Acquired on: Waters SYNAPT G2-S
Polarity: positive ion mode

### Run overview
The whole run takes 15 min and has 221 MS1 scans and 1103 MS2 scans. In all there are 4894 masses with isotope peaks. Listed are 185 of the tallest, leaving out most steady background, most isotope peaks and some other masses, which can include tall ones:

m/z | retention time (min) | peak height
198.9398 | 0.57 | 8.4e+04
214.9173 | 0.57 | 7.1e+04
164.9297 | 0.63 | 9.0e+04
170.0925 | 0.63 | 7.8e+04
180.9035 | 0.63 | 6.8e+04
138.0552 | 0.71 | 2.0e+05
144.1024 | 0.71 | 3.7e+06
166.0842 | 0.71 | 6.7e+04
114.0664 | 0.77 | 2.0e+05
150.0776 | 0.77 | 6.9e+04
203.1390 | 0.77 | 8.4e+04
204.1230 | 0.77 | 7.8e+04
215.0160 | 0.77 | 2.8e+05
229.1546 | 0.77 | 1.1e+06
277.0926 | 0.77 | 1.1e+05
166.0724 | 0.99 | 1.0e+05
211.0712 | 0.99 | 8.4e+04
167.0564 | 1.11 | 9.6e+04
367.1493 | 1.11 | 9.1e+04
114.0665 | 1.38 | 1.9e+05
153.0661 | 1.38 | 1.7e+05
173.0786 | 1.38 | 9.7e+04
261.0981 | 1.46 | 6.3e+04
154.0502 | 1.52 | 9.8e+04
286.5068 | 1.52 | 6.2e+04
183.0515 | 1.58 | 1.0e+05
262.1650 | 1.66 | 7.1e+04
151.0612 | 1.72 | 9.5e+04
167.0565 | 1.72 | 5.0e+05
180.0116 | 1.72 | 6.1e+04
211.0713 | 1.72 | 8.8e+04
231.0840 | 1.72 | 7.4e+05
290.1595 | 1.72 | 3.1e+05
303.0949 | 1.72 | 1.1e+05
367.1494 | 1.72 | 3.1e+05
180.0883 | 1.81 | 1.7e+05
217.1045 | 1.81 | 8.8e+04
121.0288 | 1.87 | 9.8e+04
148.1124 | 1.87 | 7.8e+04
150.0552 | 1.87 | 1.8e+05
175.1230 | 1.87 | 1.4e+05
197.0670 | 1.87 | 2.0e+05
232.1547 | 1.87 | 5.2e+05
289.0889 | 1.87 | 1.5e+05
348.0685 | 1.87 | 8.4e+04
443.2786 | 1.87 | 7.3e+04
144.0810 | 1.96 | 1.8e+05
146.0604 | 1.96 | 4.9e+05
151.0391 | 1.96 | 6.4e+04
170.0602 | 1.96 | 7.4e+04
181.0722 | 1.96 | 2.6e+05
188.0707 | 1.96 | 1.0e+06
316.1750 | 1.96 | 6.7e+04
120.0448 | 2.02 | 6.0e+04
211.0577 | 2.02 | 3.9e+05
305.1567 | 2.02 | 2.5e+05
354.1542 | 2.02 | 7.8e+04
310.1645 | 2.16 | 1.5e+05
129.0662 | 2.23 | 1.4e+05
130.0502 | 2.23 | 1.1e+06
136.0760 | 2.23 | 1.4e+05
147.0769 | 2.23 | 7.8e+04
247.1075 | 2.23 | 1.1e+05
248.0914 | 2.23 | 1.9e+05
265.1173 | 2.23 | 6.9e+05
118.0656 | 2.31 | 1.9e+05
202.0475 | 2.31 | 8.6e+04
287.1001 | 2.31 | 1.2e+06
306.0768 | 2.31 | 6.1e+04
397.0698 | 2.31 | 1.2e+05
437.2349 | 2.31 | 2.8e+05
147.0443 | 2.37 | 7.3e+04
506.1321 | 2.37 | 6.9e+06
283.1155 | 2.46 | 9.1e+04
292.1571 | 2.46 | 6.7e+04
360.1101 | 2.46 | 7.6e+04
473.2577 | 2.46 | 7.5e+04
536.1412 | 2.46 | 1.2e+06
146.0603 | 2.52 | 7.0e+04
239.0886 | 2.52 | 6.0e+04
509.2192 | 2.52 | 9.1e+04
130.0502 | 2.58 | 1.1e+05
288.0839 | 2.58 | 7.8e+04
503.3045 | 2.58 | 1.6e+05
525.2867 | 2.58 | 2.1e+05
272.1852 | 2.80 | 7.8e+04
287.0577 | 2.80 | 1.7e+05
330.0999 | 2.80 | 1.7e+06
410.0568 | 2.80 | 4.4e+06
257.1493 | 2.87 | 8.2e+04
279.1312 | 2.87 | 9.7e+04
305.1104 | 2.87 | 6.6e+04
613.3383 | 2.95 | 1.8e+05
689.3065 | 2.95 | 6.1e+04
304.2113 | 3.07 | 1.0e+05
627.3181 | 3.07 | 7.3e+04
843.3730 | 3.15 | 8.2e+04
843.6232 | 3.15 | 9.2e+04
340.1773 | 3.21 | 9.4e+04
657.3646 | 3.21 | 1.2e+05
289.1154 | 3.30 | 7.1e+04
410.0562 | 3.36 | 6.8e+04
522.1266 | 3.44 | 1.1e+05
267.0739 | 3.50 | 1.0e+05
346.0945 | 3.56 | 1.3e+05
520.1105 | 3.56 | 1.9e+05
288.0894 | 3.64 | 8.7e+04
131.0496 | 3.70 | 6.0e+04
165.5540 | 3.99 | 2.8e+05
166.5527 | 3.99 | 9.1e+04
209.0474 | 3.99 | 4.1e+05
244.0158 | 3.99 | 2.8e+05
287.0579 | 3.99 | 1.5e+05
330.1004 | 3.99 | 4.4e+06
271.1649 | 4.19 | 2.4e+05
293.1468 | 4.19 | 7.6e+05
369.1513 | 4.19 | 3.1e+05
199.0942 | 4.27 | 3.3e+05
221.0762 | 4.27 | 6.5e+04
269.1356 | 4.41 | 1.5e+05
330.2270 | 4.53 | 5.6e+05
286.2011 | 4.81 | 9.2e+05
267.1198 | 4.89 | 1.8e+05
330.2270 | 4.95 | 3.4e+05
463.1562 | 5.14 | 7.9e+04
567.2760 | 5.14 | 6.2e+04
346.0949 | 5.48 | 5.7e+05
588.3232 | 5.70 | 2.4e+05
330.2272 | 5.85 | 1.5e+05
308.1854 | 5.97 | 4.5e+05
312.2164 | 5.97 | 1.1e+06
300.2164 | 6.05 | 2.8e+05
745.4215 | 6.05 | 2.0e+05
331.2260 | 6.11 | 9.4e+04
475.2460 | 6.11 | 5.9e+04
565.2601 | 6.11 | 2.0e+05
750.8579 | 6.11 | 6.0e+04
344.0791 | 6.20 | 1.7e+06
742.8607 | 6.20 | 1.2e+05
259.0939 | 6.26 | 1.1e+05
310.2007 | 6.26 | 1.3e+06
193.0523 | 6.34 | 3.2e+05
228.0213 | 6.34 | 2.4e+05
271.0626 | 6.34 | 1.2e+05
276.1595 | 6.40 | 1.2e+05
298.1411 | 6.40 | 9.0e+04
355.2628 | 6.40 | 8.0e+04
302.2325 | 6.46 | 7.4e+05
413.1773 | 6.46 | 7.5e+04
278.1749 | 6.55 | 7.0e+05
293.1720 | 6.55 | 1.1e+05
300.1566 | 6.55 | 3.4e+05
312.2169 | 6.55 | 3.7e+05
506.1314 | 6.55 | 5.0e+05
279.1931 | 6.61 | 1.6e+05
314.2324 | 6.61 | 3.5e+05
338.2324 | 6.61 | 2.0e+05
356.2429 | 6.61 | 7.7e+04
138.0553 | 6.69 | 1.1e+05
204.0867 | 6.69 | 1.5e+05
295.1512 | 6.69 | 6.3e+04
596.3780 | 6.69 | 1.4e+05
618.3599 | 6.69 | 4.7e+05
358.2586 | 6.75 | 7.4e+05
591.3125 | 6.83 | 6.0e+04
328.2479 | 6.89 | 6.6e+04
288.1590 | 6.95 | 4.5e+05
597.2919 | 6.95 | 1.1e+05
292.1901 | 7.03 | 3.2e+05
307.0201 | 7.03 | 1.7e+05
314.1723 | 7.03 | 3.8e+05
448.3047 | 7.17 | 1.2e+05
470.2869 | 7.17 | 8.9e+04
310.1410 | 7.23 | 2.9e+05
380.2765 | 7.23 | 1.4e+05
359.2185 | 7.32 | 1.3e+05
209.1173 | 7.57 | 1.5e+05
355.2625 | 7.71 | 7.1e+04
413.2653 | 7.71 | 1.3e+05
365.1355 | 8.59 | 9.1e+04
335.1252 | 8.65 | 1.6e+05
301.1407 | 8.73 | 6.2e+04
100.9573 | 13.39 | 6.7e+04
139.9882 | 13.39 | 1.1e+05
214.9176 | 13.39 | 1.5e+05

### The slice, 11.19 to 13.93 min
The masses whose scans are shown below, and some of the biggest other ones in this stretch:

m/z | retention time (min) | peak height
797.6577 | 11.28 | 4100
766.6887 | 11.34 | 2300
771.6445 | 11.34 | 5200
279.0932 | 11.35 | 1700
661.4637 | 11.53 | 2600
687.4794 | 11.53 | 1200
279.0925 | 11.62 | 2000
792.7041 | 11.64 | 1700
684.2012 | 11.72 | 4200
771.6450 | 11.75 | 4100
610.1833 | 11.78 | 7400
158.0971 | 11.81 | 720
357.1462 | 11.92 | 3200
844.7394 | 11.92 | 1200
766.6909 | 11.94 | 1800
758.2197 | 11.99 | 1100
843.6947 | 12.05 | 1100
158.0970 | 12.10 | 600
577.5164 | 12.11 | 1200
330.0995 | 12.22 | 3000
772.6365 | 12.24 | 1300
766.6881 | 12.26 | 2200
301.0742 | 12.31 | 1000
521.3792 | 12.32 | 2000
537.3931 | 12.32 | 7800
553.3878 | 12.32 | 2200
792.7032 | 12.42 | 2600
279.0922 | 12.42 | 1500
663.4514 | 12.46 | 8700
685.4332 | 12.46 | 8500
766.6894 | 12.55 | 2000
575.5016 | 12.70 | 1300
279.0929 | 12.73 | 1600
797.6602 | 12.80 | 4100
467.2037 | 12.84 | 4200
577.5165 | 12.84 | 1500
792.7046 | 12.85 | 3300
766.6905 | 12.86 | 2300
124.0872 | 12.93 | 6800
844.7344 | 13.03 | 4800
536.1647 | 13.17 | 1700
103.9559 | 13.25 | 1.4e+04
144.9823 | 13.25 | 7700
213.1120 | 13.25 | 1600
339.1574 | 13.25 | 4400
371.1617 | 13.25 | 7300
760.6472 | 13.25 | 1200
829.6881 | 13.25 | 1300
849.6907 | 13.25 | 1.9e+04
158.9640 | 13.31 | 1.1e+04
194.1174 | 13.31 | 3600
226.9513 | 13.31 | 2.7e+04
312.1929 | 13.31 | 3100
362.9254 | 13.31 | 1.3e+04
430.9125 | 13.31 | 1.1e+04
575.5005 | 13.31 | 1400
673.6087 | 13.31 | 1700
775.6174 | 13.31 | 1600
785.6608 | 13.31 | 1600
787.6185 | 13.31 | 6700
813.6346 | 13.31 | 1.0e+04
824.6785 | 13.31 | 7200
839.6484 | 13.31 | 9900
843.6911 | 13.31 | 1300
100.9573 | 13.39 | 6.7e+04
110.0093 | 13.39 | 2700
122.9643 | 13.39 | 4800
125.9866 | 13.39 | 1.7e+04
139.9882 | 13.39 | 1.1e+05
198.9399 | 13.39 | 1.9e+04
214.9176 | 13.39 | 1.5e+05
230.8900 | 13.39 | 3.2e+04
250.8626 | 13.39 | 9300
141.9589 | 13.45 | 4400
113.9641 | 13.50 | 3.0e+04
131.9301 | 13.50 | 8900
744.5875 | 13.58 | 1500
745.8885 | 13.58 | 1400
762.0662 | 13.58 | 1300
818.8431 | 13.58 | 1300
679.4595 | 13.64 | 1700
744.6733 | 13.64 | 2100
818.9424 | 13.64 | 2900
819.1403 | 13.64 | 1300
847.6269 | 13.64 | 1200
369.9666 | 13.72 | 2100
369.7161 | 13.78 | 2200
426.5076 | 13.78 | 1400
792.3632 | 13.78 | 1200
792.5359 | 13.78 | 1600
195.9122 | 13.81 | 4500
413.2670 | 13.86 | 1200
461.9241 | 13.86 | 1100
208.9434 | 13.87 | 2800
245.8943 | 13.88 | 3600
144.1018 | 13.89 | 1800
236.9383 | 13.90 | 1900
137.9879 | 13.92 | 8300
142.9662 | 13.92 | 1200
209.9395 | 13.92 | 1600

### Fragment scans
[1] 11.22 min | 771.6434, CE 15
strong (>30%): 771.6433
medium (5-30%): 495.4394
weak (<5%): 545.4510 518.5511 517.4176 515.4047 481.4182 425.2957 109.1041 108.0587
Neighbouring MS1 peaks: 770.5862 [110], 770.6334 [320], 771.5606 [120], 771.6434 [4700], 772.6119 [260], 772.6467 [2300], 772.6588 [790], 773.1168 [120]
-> Best ion formula, uncertain: C47H88NaO6+. Another ion of the same compound would help confirm this.

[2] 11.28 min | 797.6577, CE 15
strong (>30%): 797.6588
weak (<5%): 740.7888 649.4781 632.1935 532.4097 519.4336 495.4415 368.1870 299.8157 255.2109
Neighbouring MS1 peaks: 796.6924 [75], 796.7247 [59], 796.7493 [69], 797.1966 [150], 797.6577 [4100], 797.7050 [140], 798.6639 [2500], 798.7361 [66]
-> Best ion formula, uncertain: C49H90NaO6+. Another ion of the same compound would help confirm this.

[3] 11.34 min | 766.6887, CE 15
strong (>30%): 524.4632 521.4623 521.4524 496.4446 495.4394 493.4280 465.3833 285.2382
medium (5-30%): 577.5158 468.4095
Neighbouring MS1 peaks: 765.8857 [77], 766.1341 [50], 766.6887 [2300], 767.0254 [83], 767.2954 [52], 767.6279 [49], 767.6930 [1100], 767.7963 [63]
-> Best ion formula, uncertain: C47H92NO6+.

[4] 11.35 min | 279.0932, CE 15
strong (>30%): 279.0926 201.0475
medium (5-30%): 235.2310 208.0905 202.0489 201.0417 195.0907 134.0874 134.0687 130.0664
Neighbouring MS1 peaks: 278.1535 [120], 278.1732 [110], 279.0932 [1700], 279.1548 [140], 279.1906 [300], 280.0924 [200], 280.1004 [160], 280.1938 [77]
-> Composition C18H16OP+; not identified further. This scan alone may not settle the call.

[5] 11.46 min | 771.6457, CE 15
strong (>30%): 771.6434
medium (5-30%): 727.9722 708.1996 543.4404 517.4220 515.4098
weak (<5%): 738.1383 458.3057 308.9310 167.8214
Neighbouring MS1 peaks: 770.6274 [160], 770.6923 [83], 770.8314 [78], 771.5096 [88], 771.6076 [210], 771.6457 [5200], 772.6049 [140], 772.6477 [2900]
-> Best ion formula, uncertain: C47H88NaO6+. Another ion of the same compound would help confirm this.

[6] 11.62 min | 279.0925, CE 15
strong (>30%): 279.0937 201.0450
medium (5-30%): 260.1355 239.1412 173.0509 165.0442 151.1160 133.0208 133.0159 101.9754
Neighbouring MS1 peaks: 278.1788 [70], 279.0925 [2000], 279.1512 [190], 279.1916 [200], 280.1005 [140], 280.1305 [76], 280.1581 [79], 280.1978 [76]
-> [M+H]+ of C18H15OP, probably Triphenylphosphine oxide, O=P(c1ccccc1)(c1ccccc1)c1ccccc1.
Possible structures for C18H15OP [M+H]+ (probability):
- Triphenylphosphine oxide, O=P(c1ccccc1)(c1ccccc1)c1ccccc1 (85%)
- not listed (15%)
Fragment ions:
- 201.0450 = C12H10OP+ from *P(=O)(c1ccccc1)c1ccccc1
- 279.0937 = precursor

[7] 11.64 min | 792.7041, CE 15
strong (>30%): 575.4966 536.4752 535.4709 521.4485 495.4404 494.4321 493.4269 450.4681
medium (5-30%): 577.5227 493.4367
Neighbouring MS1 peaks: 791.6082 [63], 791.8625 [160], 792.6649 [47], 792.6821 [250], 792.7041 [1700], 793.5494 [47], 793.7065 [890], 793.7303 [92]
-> Best ion formula, uncertain: C49H94NO6+.
Fragment ions:
- 450.4681 = C30H60NO+
- 493.4269 = C31H57O4+
- 495.4404 = C31H59O4+
- 535.4709 = C34H63O4+
- 577.5227 = C37H69O4+

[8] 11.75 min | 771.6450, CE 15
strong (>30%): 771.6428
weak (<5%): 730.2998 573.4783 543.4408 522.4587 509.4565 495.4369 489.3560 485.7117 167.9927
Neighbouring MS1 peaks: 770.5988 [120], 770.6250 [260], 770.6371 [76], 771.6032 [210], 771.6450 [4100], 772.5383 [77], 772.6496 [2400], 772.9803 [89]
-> Best ion formula, uncertain: C47H88NaO6+. Another ion of the same compound would help confirm this.

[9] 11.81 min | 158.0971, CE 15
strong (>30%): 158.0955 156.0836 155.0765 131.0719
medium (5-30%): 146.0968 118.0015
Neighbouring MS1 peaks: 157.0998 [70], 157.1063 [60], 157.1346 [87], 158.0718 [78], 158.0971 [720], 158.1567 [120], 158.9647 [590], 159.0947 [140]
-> Composition C11H12N+; not identified further. This scan alone may not settle the call.

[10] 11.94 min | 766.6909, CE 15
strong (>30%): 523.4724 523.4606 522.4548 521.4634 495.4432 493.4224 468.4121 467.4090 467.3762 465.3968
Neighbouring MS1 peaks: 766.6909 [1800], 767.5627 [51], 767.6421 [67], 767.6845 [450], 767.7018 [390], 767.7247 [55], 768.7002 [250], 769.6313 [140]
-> Composition C47H92NO6+; not identified further. Class: Glycerolipids.
Fragment ions:
- 465.3968 = C29H53O4+
- 467.3762 = C28H51O5+
- 467.4090 = C29H55O4+
- 493.4224 = C31H57O4+
- 495.4432 = C31H59O4+
- 522.4548 = C32H60NO4+
- 523.4724 = C33H63O4+

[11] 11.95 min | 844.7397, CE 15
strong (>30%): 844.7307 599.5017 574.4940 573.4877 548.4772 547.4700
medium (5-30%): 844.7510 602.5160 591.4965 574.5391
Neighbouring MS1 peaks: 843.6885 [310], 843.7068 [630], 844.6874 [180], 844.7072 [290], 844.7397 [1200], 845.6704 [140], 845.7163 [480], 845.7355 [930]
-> Composition C53H98NO6+; not identified further. Class: Glycerolipids.
Fragment ions:
- 547.4700 = C35H63O4+
- 573.4877 = C37H65O4+
- 574.5391 = C34H72NO5+
- 591.4965 = C37H67O5+
- 599.5017 = C39H67O4+
- 602.5160 = C38H68NO4+
- 844.7307 = precursor

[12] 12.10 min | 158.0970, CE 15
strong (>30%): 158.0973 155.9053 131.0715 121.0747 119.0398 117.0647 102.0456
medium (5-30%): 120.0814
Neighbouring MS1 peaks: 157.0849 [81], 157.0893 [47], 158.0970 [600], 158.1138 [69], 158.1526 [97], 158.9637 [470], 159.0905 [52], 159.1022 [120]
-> Composition C11H12N+; not identified further. This scan alone may not settle the call.

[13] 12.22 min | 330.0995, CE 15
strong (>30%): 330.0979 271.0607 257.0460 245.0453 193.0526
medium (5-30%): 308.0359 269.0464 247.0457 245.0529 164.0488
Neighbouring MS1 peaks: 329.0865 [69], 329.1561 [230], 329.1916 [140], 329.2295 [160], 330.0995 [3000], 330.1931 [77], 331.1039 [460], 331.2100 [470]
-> No confident formula. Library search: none.

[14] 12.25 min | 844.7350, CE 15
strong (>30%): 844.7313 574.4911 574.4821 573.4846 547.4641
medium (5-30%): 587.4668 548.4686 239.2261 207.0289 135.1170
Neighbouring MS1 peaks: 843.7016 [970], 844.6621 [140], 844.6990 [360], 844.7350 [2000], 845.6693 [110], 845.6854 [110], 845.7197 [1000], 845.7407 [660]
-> Composition C53H98NO6+; not identified further.
Fragment ions:
- 135.1170 = C10H15+
- 207.0289 = C10H7O5+
- 573.4846 = C37H65O4+
- 574.4821 = C36H64NO4+
- 587.4668 = C37H63O5+
- 844.7313 = precursor

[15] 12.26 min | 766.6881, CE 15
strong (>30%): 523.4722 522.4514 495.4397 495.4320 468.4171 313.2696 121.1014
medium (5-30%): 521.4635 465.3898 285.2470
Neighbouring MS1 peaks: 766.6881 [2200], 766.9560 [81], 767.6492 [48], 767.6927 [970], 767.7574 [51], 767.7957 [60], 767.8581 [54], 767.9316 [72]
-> Best ion formula, uncertain: C47H92NO6+.

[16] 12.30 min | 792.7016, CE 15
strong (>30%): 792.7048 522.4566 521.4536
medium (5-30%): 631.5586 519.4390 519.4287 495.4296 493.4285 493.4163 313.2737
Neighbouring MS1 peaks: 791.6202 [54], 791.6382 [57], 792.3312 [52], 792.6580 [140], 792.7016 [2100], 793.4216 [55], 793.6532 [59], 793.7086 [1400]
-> Best ion formula, uncertain: C49H94NO6+.
Fragment ions:
- 313.2737 = C19H37O3+
- 493.4285 = C31H57O4+
- 519.4390 = C33H59O4+
- 521.4536 = C33H61O4+
- 522.4566 = C32H60NO4+
- 792.7048 = precursor

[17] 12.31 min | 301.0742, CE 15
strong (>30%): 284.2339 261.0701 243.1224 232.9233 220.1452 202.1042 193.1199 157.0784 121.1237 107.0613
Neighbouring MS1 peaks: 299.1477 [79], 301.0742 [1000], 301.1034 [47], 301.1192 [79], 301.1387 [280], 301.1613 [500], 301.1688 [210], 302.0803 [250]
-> Composition C18H15NaOP+; not identified further. Another ion of the same compound would help confirm this. Some main peaks are unassigned, so the spectrum may be mixed. The spectrum may be mixed.

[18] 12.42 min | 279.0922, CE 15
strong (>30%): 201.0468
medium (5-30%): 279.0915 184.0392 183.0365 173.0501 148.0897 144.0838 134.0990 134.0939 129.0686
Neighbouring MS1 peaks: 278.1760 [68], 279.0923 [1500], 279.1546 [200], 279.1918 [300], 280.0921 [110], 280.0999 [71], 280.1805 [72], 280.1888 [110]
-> [M+H]+ of C18H15OP, probably Triphenylphosphine oxide, O=P(c1ccccc1)(c1ccccc1)c1ccccc1.
Possible structures for C18H15OP [M+H]+ (probability):
- Triphenylphosphine oxide, O=P(c1ccccc1)(c1ccccc1)c1ccccc1 (74%)
- not listed (26%)
Fragment ions:
- 201.0468 = C12H10OP+ from *P(=O)(c1ccccc1)c1ccccc1
- 279.0915 = precursor

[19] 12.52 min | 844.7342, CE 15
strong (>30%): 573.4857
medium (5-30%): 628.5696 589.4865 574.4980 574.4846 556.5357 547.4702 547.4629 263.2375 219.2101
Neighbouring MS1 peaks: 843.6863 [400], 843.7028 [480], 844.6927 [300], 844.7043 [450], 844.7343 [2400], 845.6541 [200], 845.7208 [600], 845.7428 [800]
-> Best ion formula, uncertain: C53H98NO6+.
Fragment ions:
- 219.2101 = C16H27+
- 263.2375 = C18H31O+
- 547.4702 = C35H63O4+
- 573.4857 = C37H65O4+
- 574.4846 = C36H64NO4+
- 589.4865 = C37H65O5+
- 628.5696 = C41H74NO3+

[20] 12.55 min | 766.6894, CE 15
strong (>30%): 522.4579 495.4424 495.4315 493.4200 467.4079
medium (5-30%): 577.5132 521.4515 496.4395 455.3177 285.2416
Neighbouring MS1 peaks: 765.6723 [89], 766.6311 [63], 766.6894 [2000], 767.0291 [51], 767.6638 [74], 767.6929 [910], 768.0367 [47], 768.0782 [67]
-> Composition C47H92NO6+; not identified further.

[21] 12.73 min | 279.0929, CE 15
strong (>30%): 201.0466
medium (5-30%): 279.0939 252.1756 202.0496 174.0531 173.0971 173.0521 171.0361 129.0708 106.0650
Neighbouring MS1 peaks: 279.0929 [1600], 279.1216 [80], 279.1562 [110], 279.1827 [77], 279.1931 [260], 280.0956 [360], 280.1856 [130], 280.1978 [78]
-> [M+H]+ of C18H15OP; best candidate, uncertain: Triphenylphosphine oxide, O=P(c1ccccc1)(c1ccccc1)c1ccccc1.
Possible structures for C18H15OP [M+H]+ (probability):
- Triphenylphosphine oxide, O=P(c1ccccc1)(c1ccccc1)c1ccccc1 (61%)
- not listed (39%)
Fragment ions:
- 201.0466 = C12H10OP+ loss of C6H6
- 279.0939 = precursor

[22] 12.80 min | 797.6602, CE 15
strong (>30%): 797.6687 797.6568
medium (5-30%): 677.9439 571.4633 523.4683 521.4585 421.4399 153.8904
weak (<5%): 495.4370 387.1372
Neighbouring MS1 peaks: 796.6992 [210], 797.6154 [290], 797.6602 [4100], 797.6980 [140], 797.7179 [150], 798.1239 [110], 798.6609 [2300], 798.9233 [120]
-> Best ion formula, uncertain: C49H90NaO6+. Another ion of the same compound would help confirm this.

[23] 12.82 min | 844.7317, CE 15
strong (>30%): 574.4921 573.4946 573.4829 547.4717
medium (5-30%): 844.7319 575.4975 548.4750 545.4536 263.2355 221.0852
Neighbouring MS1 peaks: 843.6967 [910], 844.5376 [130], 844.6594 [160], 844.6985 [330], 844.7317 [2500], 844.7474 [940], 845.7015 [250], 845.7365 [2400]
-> Best ion formula, uncertain: C53H98NO6+.

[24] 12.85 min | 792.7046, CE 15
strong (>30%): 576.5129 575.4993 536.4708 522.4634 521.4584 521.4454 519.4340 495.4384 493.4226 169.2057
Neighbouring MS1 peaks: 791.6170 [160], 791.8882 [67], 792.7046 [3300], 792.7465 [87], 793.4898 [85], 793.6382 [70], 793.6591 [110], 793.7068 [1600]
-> Composition C49H94NO6+; not identified further.

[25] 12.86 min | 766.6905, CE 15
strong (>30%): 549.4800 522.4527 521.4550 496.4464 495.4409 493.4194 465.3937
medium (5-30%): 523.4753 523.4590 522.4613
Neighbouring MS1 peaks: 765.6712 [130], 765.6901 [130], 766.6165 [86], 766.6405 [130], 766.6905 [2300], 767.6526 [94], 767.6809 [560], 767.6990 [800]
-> Composition C47H92NO6+; not identified further.
Fragment ions:
- 465.3937 = C29H53O4+
- 495.4409 = C31H59O4+
- 521.4550 = C33H61O4+
- 522.4527 = C32H60NO4+
- 523.4753 = C33H63O4+

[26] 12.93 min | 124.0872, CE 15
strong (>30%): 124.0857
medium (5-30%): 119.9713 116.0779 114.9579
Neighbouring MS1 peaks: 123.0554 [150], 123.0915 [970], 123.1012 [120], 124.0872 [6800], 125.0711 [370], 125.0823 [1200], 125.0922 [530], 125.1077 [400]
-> Best ion formula, uncertain: C6H10N3+.

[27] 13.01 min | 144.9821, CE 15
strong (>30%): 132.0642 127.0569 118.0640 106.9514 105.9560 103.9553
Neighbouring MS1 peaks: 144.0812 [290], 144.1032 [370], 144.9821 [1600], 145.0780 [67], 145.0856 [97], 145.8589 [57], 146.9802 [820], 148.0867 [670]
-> Best ion formula, uncertain: C5H2N2NaS+. This scan alone may not settle the call. Some main peaks are unassigned, so the spectrum may be mixed.

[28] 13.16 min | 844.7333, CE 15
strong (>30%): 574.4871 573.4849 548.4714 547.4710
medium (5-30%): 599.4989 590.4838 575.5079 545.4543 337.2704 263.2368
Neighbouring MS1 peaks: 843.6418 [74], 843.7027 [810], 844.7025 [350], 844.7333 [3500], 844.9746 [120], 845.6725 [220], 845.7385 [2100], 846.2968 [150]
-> Composition C53H98NO6+; not identified further. Class: Glycerolipids.
Fragment ions:
- 263.2368 = C18H31O+
- 545.4543 = C35H61O4+
- 547.4710 = C35H63O4+
- 573.4849 = C37H65O4+
- 574.4871 = C36H64NO4+
- 575.5079 = C37H67O4+
- 599.4989 = C39H67O4+

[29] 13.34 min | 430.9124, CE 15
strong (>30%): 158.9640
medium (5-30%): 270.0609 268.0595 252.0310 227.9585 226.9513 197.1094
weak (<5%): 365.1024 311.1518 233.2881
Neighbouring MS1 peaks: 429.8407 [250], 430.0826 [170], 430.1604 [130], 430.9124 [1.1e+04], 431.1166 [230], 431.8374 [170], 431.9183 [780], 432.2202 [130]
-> Likely salt cluster ion. This scan alone may not settle the call.

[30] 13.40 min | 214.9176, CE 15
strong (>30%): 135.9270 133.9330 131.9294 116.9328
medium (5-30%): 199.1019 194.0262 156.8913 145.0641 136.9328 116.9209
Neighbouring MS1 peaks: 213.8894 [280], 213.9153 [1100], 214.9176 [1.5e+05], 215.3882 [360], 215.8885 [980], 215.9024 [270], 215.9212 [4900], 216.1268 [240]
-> Likely inorganic or metal-containing ion. This scan alone may not settle the call.

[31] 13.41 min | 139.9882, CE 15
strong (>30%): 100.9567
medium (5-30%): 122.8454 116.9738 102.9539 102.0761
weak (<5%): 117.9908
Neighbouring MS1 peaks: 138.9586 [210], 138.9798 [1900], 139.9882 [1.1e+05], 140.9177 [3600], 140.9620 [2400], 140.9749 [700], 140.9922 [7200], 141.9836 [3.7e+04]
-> Likely inorganic or metal-containing ion.

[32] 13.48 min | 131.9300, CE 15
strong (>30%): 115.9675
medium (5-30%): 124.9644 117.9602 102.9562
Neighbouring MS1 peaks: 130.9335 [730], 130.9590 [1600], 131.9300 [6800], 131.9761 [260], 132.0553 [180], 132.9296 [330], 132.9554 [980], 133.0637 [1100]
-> Likely inorganic or metal-containing ion.

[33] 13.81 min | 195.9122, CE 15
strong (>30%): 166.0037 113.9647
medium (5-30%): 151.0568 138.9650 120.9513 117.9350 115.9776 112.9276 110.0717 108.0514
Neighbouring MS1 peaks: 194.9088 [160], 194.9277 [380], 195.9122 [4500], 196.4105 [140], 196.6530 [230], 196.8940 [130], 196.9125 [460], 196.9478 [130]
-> Likely inorganic or metal-containing ion. This scan alone may not settle the call.

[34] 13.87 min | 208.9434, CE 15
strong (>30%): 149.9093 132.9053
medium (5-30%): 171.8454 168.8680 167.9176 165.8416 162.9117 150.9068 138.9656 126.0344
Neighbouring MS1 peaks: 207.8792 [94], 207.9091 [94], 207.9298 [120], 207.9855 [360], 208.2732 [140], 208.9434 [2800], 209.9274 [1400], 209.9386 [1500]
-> Likely inorganic or metal-containing ion. This scan alone may not settle the call.

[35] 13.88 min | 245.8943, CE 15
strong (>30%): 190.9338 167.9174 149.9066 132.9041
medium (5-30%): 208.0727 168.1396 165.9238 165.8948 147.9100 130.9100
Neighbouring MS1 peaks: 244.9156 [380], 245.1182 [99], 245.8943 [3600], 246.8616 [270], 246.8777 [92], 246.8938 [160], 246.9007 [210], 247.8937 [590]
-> Likely inorganic or metal-containing ion.

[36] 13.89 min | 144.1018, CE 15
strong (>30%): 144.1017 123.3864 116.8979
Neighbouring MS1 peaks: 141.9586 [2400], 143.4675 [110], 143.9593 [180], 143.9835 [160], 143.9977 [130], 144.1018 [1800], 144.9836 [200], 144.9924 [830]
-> Best ion formula, uncertain: C7H14NO2+. This scan alone may not settle the call. Some main peaks are unassigned, so the spectrum may be mixed. The spectrum may be mixed.

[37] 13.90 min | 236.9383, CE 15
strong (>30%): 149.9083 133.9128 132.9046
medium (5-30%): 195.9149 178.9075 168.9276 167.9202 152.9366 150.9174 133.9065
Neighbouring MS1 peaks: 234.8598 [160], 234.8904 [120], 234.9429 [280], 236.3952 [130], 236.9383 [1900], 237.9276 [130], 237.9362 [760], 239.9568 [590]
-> Likely inorganic or metal-containing ion.

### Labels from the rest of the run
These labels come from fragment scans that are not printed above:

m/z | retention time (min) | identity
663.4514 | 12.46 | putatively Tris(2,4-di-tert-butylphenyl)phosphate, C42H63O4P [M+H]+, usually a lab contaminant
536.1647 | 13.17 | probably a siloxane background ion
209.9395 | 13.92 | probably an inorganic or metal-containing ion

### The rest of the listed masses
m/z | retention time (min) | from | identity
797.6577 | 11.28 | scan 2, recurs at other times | tentatively C49H90NaO6+ (perhaps background, or a peak's tail)
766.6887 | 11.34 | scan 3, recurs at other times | tentatively C47H92NO6+ (perhaps background, or a peak's tail)
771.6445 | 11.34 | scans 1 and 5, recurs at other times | tentatively C47H88NaO6+ (perhaps background, or a peak's tail)
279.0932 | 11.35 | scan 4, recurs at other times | probably C18H16OP+ (perhaps background, or a peak's tail)
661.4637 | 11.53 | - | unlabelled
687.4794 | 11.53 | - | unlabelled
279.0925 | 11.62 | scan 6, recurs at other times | likely Triphenylphosphine oxide, C18H15OP [M+H]+, usually a lab contaminant (perhaps background, or a peak's tail)
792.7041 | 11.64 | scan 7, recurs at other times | tentatively C49H94NO6+ (perhaps background, or a peak's tail)
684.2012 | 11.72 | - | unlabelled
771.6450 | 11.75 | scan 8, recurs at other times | tentatively C47H88NaO6+ (perhaps background, or a peak's tail)
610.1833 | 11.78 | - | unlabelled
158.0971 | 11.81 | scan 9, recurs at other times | probably C11H12N+ (perhaps background, or a peak's tail)
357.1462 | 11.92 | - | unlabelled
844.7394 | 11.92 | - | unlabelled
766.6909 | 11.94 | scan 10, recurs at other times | C47H92NO6+ (perhaps background, or a peak's tail)
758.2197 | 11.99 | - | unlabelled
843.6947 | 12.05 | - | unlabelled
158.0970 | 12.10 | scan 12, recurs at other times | probably C11H12N+ (perhaps background, or a peak's tail)
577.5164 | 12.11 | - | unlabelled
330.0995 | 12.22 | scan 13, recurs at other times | unlabelled (perhaps background, or a peak's tail)
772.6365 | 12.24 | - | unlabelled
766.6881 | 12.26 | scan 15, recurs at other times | tentatively C47H92NO6+ (perhaps background, or a peak's tail)
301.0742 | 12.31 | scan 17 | probably C18H15NaOP+ (the spectrum may be mixed)
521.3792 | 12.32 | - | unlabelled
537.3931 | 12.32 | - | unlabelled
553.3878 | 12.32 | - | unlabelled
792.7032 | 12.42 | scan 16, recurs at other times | tentatively C49H94NO6+ (perhaps background, or a peak's tail)
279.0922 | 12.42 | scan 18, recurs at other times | likely Triphenylphosphine oxide, C18H15OP [M+H]+, usually a lab contaminant (perhaps background, or a peak's tail)
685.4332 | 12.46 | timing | probably [M+Na]+ of the molecule that gives 663.4514 (putatively Tris(2,4-di-tert-butylphenyl)phosphate), usually a lab contaminant
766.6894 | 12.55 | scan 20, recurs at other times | probably C47H92NO6+ (perhaps background, or a peak's tail)
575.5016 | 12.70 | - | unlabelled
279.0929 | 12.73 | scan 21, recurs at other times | tentatively Triphenylphosphine oxide, C18H15OP [M+H]+, usually a lab contaminant (perhaps background, or a peak's tail)
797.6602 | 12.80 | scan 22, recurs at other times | tentatively C49H90NaO6+ (perhaps background, or a peak's tail)
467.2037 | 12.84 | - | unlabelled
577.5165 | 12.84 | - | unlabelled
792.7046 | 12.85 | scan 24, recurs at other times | probably C49H94NO6+ (perhaps background, or a peak's tail)
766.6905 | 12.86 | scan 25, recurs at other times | C47H92NO6+ (perhaps background, or a peak's tail)
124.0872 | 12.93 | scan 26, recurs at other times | tentatively C6H10N3+ (perhaps background, or a peak's tail)
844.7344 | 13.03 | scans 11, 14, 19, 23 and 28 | C53H98NO6+
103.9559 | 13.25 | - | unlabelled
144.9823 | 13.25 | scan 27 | tentatively C5H2N2NaS+ (the spectrum may be mixed)
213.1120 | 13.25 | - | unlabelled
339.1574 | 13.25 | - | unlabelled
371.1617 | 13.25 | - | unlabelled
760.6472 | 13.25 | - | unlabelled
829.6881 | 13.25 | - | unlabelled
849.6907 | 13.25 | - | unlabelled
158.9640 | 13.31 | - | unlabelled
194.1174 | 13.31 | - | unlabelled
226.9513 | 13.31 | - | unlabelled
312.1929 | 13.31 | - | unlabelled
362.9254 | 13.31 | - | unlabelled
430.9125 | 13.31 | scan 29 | probably a salt cluster ion
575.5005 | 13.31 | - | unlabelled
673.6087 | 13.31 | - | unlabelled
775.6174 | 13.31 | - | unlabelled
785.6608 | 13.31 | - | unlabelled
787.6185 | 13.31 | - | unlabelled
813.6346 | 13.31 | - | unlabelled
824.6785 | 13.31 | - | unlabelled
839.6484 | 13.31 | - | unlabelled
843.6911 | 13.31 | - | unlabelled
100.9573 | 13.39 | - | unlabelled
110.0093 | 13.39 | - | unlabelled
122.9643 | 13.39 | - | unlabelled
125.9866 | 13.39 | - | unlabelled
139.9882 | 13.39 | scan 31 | probably an inorganic or metal-containing ion
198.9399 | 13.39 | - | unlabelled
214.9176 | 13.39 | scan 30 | probably an inorganic or metal-containing ion
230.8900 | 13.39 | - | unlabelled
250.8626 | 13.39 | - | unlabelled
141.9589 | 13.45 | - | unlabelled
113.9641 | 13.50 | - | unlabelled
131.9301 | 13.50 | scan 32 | probably an inorganic or metal-containing ion
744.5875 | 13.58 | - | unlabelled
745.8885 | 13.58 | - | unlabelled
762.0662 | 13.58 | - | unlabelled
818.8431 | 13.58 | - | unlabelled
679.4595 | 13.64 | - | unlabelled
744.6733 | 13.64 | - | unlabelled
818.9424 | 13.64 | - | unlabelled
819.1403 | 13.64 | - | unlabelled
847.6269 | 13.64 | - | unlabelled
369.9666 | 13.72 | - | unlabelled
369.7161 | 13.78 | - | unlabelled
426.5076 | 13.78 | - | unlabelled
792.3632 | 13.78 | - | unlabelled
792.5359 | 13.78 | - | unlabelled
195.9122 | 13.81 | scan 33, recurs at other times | probably an inorganic or metal-containing ion (perhaps background, or a peak's tail)
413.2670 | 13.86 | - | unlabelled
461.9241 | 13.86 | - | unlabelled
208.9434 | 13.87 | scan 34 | probably an inorganic or metal-containing ion
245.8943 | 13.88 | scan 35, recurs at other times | probably an inorganic or metal-containing ion (perhaps background, or a peak's tail)
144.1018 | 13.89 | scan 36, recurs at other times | tentatively C7H14NO2+ (the spectrum may be mixed) (perhaps background, or a peak's tail)
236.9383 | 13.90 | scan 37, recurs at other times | probably an inorganic or metal-containing ion (perhaps background, or a peak's tail)
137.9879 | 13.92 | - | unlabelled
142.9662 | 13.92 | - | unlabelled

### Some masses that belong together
- At 12.46 min, 2 masses probably come from one molecule, putatively Tris(2,4-di-tert-butylphenyl)phosphate (C42H63O4P), usually a lab contaminant: 663.4514 [M+H]+ and 685.4332 [M+Na]+.